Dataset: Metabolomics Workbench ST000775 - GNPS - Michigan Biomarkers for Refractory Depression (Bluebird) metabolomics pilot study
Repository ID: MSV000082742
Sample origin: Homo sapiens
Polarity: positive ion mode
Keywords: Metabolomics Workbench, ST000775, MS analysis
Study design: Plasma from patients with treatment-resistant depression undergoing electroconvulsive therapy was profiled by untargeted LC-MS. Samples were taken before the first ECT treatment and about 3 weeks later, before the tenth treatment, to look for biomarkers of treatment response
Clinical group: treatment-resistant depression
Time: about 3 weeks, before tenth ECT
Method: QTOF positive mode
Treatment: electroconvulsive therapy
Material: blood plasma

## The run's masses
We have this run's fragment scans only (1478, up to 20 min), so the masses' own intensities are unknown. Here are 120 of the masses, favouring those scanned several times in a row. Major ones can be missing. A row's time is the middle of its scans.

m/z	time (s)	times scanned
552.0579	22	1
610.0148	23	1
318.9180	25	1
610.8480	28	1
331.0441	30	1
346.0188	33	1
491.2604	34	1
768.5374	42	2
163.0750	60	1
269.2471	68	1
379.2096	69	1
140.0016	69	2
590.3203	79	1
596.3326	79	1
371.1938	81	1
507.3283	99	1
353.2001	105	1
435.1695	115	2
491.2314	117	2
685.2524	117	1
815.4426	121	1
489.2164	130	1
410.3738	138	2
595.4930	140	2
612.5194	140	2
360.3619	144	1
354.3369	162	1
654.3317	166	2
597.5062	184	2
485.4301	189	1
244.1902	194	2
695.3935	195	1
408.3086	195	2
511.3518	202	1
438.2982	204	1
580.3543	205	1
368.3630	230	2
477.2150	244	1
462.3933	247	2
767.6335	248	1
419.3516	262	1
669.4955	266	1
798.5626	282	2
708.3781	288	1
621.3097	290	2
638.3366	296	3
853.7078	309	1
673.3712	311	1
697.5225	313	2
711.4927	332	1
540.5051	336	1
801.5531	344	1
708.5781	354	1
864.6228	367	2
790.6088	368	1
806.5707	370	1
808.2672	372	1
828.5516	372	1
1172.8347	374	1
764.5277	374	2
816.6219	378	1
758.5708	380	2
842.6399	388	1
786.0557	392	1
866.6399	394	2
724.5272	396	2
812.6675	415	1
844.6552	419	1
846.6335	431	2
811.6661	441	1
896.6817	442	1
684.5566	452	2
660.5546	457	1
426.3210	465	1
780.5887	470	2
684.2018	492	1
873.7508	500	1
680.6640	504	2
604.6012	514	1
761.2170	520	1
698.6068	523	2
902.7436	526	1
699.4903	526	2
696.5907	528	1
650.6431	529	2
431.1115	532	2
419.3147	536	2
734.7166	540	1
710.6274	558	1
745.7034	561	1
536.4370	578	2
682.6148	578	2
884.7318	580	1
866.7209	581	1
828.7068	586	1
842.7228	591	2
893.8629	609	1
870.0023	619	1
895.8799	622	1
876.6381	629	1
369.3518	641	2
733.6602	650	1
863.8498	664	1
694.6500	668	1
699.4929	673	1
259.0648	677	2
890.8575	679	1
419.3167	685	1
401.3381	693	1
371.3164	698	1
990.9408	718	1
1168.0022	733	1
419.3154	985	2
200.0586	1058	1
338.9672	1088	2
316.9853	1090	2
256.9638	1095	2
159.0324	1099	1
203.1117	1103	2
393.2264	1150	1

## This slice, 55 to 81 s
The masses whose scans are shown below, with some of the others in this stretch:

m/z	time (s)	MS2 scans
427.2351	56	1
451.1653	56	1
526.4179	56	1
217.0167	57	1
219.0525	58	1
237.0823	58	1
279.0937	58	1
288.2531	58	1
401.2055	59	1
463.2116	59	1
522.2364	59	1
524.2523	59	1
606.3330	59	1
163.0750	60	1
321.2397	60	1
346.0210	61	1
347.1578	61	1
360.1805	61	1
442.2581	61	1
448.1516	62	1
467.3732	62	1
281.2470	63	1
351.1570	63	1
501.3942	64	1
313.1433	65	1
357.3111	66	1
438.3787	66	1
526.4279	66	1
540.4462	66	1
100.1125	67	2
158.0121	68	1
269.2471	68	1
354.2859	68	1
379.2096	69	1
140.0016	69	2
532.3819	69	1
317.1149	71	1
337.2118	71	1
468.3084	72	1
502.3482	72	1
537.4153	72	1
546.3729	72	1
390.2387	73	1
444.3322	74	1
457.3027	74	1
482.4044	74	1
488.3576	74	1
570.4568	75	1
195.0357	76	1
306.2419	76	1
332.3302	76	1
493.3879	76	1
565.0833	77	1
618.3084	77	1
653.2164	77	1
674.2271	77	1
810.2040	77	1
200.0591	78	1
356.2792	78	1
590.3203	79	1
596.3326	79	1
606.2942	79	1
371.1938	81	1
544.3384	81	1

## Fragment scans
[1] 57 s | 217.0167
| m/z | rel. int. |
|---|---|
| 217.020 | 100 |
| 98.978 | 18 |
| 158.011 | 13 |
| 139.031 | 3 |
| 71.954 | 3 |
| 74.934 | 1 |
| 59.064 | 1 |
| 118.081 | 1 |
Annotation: Likely iron adduct ion: FeC10H11NO+.

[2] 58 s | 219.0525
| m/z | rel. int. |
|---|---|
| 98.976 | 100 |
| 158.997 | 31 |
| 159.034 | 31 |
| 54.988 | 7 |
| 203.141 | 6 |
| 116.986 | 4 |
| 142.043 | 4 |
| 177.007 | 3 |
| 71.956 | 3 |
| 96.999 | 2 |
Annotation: Reads as metal adduct ion.

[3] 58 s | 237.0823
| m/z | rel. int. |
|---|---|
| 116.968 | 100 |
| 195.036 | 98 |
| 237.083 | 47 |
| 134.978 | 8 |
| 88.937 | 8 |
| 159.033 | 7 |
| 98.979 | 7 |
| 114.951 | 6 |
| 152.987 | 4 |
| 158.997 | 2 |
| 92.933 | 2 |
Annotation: Reads as inorganic or metal-containing ion.

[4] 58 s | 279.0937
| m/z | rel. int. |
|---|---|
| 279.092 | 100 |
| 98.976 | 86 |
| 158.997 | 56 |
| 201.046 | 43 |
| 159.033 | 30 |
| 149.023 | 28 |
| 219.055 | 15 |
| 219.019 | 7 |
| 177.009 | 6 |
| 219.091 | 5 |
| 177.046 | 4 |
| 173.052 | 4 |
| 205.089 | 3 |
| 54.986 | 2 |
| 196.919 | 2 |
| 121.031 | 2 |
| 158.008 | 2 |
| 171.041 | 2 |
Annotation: Composition C18H16OP+; not identified further. Some main peaks are unassigned, so the spectrum may be mixed.

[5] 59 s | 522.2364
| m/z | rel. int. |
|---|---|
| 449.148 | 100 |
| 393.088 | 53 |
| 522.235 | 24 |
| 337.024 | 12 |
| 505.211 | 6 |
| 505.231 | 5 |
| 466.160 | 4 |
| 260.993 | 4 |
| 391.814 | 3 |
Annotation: Tentative formulas, best first: C23H40NO10S+ 0.39.

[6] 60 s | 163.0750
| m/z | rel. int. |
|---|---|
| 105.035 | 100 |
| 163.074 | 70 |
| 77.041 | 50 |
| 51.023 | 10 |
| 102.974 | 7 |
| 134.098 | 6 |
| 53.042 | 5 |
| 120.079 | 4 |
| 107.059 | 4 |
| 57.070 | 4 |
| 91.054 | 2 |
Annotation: Fragments with one fitting formula: 51.023 C4H3+.

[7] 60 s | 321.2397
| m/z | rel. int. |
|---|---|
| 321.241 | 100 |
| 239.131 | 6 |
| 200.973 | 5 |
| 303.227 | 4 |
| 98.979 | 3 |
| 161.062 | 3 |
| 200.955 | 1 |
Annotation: Best ion formula, uncertain: C18H34NaO3+. This ion alone may not settle the call.

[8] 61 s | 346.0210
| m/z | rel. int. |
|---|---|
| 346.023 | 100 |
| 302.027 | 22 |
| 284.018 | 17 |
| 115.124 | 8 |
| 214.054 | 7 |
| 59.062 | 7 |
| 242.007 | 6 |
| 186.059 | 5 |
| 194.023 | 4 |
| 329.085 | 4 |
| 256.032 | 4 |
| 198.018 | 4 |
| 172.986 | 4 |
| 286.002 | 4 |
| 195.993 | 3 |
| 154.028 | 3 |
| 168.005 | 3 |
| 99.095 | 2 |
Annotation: Reads as metal adduct ion.

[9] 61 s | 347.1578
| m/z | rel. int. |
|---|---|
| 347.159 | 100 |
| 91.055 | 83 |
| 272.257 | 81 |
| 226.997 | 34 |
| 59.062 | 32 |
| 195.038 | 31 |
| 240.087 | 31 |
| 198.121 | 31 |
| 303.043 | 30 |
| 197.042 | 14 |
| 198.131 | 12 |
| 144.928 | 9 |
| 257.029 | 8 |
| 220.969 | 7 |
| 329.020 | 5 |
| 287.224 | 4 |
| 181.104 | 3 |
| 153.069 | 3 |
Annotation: Composition C22H23N2S+; not identified further. A better scan would help confirm this.

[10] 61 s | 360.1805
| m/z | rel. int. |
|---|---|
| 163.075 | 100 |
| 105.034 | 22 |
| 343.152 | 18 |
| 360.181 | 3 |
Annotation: [M+NH4]+ of C20H22O5; a weak lead is Di(propylene glycol) dibenzoate, CC(COCC(C)OC(=O)c1ccccc1)OC(=O)c1ccccc1 or something close to it.
Ranked candidates for C20H22O5 [M+NH4]+: Di(propylene glycol) dibenzoate, CC(COCC(C)OC(=O)c1ccccc1)OC(=O)c1ccccc1 0.40 | 3-(3-benzoyloxypropoxy)propyl benzoate, O=C(OCCCOCCCOC(=O)c1ccccc1)c1ccccc1 0.08 | 2-(2-benzoyloxypropoxy)propyl benzoate, CC(COC(=O)c1ccccc1)OCC(C)OC(=O)c1ccccc1 0.04 | 2-(1-benzoyloxypropan-2-yloxy)propyl benzoate, CC(COC(=O)c1ccccc1)OC(C)COC(=O)c1ccccc1 0.03 | other 0.45
Annotated peaks: 105.034: C7H5O+ | 163.075: C10H11O2+ | 343.152: C20H23O5+ loss of NH3 | 360.181: C20H26NO5+ precursor

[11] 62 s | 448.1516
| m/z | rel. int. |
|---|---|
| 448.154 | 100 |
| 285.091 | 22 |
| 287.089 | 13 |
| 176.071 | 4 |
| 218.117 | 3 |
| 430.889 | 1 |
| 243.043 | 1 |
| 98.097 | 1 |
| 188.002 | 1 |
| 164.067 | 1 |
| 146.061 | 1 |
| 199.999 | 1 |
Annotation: [M+H]+ of C23H27Cl2N3O2, probably Aripiprazole, O=C1CCc2ccc(OCCCCN3CCN(c4cccc(Cl)c4Cl)CC3)cc2N1. A better scan would help confirm this.
Ranked candidates for C23H27Cl2N3O2 [M+H]+: Aripiprazole, O=C1CCc2ccc(OCCCCN3CCN(c4cccc(Cl)c4Cl)CC3)cc2N1 0.74 | other 0.26
Annotated peaks: 98.097: C6H12N+ | 176.071: C10H10NO2+ (piece *COc1ccc2c(c1)NC(=O)CC2) | 218.117: C13H16NO2+ (piece *CCCCOc1ccc2c(c1)NC(=O)CC2) | 285.091: C14H19Cl2N2+ (piece *CCCCN1CCN(c2cccc(Cl)c2Cl)CC1) | 448.154: C23H28Cl2N3O2+ precursor

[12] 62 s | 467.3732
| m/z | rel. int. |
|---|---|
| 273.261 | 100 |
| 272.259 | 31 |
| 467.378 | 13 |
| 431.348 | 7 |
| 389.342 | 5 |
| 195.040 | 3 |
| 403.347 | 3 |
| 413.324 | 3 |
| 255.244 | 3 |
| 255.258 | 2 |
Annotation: Best ion formula, uncertain: C28H51O5+. A better scan would help confirm this.

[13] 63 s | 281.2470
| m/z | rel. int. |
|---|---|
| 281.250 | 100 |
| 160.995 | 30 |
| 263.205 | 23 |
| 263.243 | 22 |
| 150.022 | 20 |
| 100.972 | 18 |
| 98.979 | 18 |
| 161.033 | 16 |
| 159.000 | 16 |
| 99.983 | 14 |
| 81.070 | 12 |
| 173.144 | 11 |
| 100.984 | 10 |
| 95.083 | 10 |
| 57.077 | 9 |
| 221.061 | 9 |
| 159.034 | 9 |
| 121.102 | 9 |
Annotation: Best ion formula, uncertain: C18H33O2+.

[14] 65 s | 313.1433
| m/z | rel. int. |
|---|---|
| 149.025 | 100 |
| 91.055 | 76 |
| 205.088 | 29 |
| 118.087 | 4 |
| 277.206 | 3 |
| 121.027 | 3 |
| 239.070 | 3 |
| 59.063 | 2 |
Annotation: Best ion formula, uncertain: C19H21O4+. This ion alone may not settle the call.

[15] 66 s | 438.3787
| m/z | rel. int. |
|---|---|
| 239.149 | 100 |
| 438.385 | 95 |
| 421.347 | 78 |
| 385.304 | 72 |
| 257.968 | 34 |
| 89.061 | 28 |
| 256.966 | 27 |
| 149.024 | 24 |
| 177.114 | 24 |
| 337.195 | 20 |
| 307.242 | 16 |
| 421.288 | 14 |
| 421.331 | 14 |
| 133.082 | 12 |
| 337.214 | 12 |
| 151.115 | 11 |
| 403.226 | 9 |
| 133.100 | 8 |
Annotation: Best ion formula, uncertain: C23H52NO6+. A better scan would help confirm this.

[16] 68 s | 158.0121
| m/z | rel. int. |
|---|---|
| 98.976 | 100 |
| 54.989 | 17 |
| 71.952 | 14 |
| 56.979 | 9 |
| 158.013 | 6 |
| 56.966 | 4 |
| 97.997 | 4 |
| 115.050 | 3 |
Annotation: Reads as inorganic or metal-containing ion.

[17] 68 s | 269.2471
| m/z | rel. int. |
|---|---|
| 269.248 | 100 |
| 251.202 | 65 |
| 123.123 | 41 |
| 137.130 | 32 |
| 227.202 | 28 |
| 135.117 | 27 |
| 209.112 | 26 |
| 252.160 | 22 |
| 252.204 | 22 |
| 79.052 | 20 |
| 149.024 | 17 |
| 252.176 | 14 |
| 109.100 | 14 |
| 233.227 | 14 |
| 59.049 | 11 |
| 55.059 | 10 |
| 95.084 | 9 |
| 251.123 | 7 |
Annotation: Composition C17H33O2+; not identified further. A better scan would help confirm this.

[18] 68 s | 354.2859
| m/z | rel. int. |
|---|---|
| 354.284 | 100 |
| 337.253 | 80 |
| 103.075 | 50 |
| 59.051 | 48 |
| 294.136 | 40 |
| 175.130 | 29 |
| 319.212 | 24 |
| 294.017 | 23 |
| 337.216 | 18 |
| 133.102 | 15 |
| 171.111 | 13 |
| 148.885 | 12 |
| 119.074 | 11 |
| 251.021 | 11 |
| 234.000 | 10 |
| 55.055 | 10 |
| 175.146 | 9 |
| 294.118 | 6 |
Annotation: Fragments with one fitting formula: 133.102 C10H13+, 55.055 C4H7+.

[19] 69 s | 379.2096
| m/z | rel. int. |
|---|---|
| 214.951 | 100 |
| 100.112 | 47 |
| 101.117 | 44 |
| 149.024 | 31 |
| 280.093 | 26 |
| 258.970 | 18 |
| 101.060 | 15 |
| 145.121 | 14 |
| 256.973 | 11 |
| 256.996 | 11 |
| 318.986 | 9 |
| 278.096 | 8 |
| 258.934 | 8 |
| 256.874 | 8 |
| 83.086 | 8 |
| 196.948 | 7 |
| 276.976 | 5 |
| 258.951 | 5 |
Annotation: Fragments with one fitting formula: 100.112 C6H14N+, 83.086 C6H11+.

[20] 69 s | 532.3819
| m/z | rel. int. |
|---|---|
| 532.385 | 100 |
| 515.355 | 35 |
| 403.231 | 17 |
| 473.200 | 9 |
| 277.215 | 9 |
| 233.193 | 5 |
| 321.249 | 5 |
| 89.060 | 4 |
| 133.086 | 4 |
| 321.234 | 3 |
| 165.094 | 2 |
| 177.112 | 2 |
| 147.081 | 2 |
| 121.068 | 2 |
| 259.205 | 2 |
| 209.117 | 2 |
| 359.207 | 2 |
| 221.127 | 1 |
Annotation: [M+NH4]+ of C28H50O8, probably CC(C)(C)CC(C)(C)c1ccc(OCCOCCOCCOCCOCCOCCOCCO)cc1. Class: Benzene and substituted derivatives.
Ranked candidates for C28H50O8 [M+NH4]+: CC(C)(C)CC(C)(C)c1ccc(OCCOCCOCCOCCOCCOCCOCCO)cc1 0.72 | CCCCCC(C)(C)c1ccc(OCCOCCOCCOCCOCCOCCOCCO)cc1 0.03 | other 0.25
Annotated peaks: 147.081: C10H11O+ | 209.117: C12H17O3+ | 259.205: C18H27O+ | 359.207: C18H31O7+ | 403.231: C20H35O8+ (piece *c1ccc(OCCOCCOCCOCCOCCOCCOCCO)cc1) | 515.355: C28H51O8+ loss of NH3 | 532.385: C28H54NO8+ precursor

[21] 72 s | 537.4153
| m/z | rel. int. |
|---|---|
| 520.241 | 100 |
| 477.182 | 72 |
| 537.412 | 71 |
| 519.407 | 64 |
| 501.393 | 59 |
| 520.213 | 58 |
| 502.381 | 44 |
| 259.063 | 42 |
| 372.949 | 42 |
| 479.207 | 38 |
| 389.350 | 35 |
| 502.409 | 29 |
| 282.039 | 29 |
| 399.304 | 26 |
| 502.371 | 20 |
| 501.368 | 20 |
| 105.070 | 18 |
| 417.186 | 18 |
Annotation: Mass differences fit H2O to 519.407, H2O + NH3 to 502.381. Fragments with one fitting formula: 105.070 C8H9+.

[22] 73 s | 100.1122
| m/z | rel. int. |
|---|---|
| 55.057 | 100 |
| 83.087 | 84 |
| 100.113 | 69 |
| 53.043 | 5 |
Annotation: Composition C6H14N+; not identified further.

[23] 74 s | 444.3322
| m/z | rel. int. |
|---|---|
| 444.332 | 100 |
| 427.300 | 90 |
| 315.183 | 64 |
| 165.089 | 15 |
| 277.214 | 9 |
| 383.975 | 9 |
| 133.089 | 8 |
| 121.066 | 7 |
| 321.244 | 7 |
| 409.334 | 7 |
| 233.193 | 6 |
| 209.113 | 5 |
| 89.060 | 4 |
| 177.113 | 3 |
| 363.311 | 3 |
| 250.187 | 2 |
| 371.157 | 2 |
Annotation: Composition C24H46NO6+; not identified further. A better scan would help confirm this.

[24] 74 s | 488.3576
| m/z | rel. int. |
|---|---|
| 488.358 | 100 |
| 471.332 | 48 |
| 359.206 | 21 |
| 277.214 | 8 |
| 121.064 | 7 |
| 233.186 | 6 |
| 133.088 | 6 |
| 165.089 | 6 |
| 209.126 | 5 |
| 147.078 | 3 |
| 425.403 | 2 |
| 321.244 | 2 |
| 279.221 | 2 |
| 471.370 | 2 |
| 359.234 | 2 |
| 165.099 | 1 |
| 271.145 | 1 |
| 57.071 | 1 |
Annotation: [M+NH4]+ of C26H46O7, probably CC(C)(C)CC(C)(C)c1ccc(OCCOCCOCCOCCOCCOCCO)cc1.
Ranked candidates for C26H46O7 [M+NH4]+: CC(C)(C)CC(C)(C)c1ccc(OCCOCCOCCOCCOCCOCCO)cc1 0.77 | other 0.23
Annotated peaks: 121.064: C8H9O+ | 359.206: C18H31O7+ (piece *c1ccc(OCCOCCOCCOCCOCCOCCO)cc1) | 471.332: C26H47O7+ loss of NH3 | 488.358: C26H50NO7+ precursor

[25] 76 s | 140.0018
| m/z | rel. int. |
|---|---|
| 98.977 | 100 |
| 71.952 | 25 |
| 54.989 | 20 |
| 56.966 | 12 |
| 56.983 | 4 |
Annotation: Reads as inorganic or metal-containing ion.

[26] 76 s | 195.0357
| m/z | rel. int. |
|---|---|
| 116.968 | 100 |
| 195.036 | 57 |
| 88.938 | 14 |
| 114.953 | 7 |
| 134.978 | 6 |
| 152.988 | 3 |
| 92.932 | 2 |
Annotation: Reads as inorganic or metal-containing ion.

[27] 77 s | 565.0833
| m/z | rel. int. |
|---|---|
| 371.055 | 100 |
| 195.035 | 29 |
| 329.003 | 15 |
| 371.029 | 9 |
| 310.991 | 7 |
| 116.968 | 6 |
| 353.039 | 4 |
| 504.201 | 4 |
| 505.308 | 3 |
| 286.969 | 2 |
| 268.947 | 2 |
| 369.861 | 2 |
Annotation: Tentative formulas, best first: C16H27N2O16P2+ 0.17.

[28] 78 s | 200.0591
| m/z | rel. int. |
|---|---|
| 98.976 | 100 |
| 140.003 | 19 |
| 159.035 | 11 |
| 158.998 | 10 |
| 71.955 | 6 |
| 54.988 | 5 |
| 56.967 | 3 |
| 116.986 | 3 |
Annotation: Likely calcium adduct ion: CaC7H14NO3+.

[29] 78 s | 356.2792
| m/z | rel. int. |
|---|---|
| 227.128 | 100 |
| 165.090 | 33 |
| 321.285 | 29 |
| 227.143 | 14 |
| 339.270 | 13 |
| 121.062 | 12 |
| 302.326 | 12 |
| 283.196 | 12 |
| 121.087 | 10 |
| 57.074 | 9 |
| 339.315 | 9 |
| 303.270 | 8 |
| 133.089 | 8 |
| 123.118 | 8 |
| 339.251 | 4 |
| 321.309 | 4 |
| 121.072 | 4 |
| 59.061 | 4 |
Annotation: Composition C20H38NO4+; not identified further.

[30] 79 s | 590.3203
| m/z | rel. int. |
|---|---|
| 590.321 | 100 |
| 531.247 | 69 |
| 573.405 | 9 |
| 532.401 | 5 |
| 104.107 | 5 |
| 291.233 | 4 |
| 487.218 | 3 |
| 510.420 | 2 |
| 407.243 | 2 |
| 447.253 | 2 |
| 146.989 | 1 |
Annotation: Probably LPC 22:6, C30H50NO7P, as [M+Na]+.
Annotated peaks: 104.107: C5H14NO+ | 291.233: C19H31O2+ | 531.247: C27H41NaO7P+ loss of C3H9N | 590.321: C30H50NNaO7P+ precursor

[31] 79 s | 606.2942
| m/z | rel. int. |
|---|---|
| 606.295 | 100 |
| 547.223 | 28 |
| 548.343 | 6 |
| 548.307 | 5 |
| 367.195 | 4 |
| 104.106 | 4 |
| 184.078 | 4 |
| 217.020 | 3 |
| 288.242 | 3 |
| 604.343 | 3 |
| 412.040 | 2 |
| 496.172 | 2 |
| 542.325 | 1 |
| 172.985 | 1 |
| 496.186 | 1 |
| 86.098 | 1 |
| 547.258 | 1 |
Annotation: Elutes with scan 30, and together they fit one molecule, C30H50NO7P, as [M+Na]+ there and [M+K]+ here. A weak lead: LPC 22:6, C30H50NO7P, [M+K]+. This ion alone may not settle the call.
Annotated peaks: 547.223: C27H41KO7P+ loss of C3H9N | 548.307: C29H50KO5P+• | 606.295: C30H50KNO7P+ precursor

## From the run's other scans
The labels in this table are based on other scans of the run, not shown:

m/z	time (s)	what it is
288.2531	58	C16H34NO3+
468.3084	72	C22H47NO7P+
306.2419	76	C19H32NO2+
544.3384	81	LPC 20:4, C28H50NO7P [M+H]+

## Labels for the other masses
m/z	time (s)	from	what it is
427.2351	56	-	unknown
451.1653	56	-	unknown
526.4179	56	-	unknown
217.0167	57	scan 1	probably an iron adduct ion
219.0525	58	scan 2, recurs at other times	probably a metal adduct ion (perhaps background, or a peak's tail)
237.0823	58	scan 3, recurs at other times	probably an inorganic or metal-containing ion (perhaps background, or a peak's tail)
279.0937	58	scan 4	probably C18H16OP+ (the spectrum may be mixed)
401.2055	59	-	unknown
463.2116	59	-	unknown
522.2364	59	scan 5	unknown
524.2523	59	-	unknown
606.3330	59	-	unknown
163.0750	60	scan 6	unknown
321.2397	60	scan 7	tentatively C18H34NaO3+
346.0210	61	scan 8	probably a metal adduct ion
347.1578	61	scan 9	probably C22H23N2S+
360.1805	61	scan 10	tentatively Di(propylene glycol) dibenzoate or an isomer, C20H22O5 [M+NH4]+, usually a lab contaminant
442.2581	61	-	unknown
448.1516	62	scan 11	likely Aripiprazole, C23H27Cl2N3O2 [M+H]+
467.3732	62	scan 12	tentatively C28H51O5+
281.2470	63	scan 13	tentatively C18H33O2+
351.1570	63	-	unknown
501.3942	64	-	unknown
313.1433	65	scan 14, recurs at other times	tentatively C19H21O4+ (perhaps background, or a peak's tail)
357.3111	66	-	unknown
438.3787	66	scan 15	tentatively C23H52NO6+
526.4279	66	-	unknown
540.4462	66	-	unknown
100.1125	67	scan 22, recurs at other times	probably C6H14N+ (perhaps background, or a peak's tail)
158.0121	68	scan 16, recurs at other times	probably an inorganic or metal-containing ion (perhaps background, or a peak's tail)
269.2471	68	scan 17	probably C17H33O2+
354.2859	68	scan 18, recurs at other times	unknown (perhaps background, or a peak's tail)
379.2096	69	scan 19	unknown
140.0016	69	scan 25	probably an inorganic or metal-containing ion
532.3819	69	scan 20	likely CC(C)(C)CC(C)(C)c1ccc(OCCOCCOCCOCCOCCOCCOCCO)cc1, C28H50O8 [M+NH4]+, usually a lab contaminant
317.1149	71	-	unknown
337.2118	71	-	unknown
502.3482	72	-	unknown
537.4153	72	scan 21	unknown
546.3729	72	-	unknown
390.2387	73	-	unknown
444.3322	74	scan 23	probably C24H46NO6+
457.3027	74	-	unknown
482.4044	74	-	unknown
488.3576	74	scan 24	likely CC(C)(C)CC(C)(C)c1ccc(OCCOCCOCCOCCOCCOCCO)cc1, C26H46O7 [M+NH4]+, usually a lab contaminant
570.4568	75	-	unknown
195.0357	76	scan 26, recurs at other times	probably an inorganic or metal-containing ion (perhaps background, or a peak's tail)
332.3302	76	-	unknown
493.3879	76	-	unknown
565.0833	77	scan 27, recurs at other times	unknown (perhaps background, or a peak's tail)
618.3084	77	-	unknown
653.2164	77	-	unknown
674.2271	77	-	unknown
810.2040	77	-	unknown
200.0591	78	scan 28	probably a calcium adduct ion
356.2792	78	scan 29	probably C20H38NO4+
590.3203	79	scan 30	likely LPC 22:6, C30H50NO7P [M+Na]+
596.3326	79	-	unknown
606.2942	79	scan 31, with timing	probably [M+K]+ of the molecule that gives 590.3203 (likely LPC 22:6)
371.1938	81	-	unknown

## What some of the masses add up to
- At 79 s, 2 masses probably come from one molecule, likely LPC 22:6 (C30H50NO7P): 590.3203 [M+Na]+ and 606.2942 [M+K]+.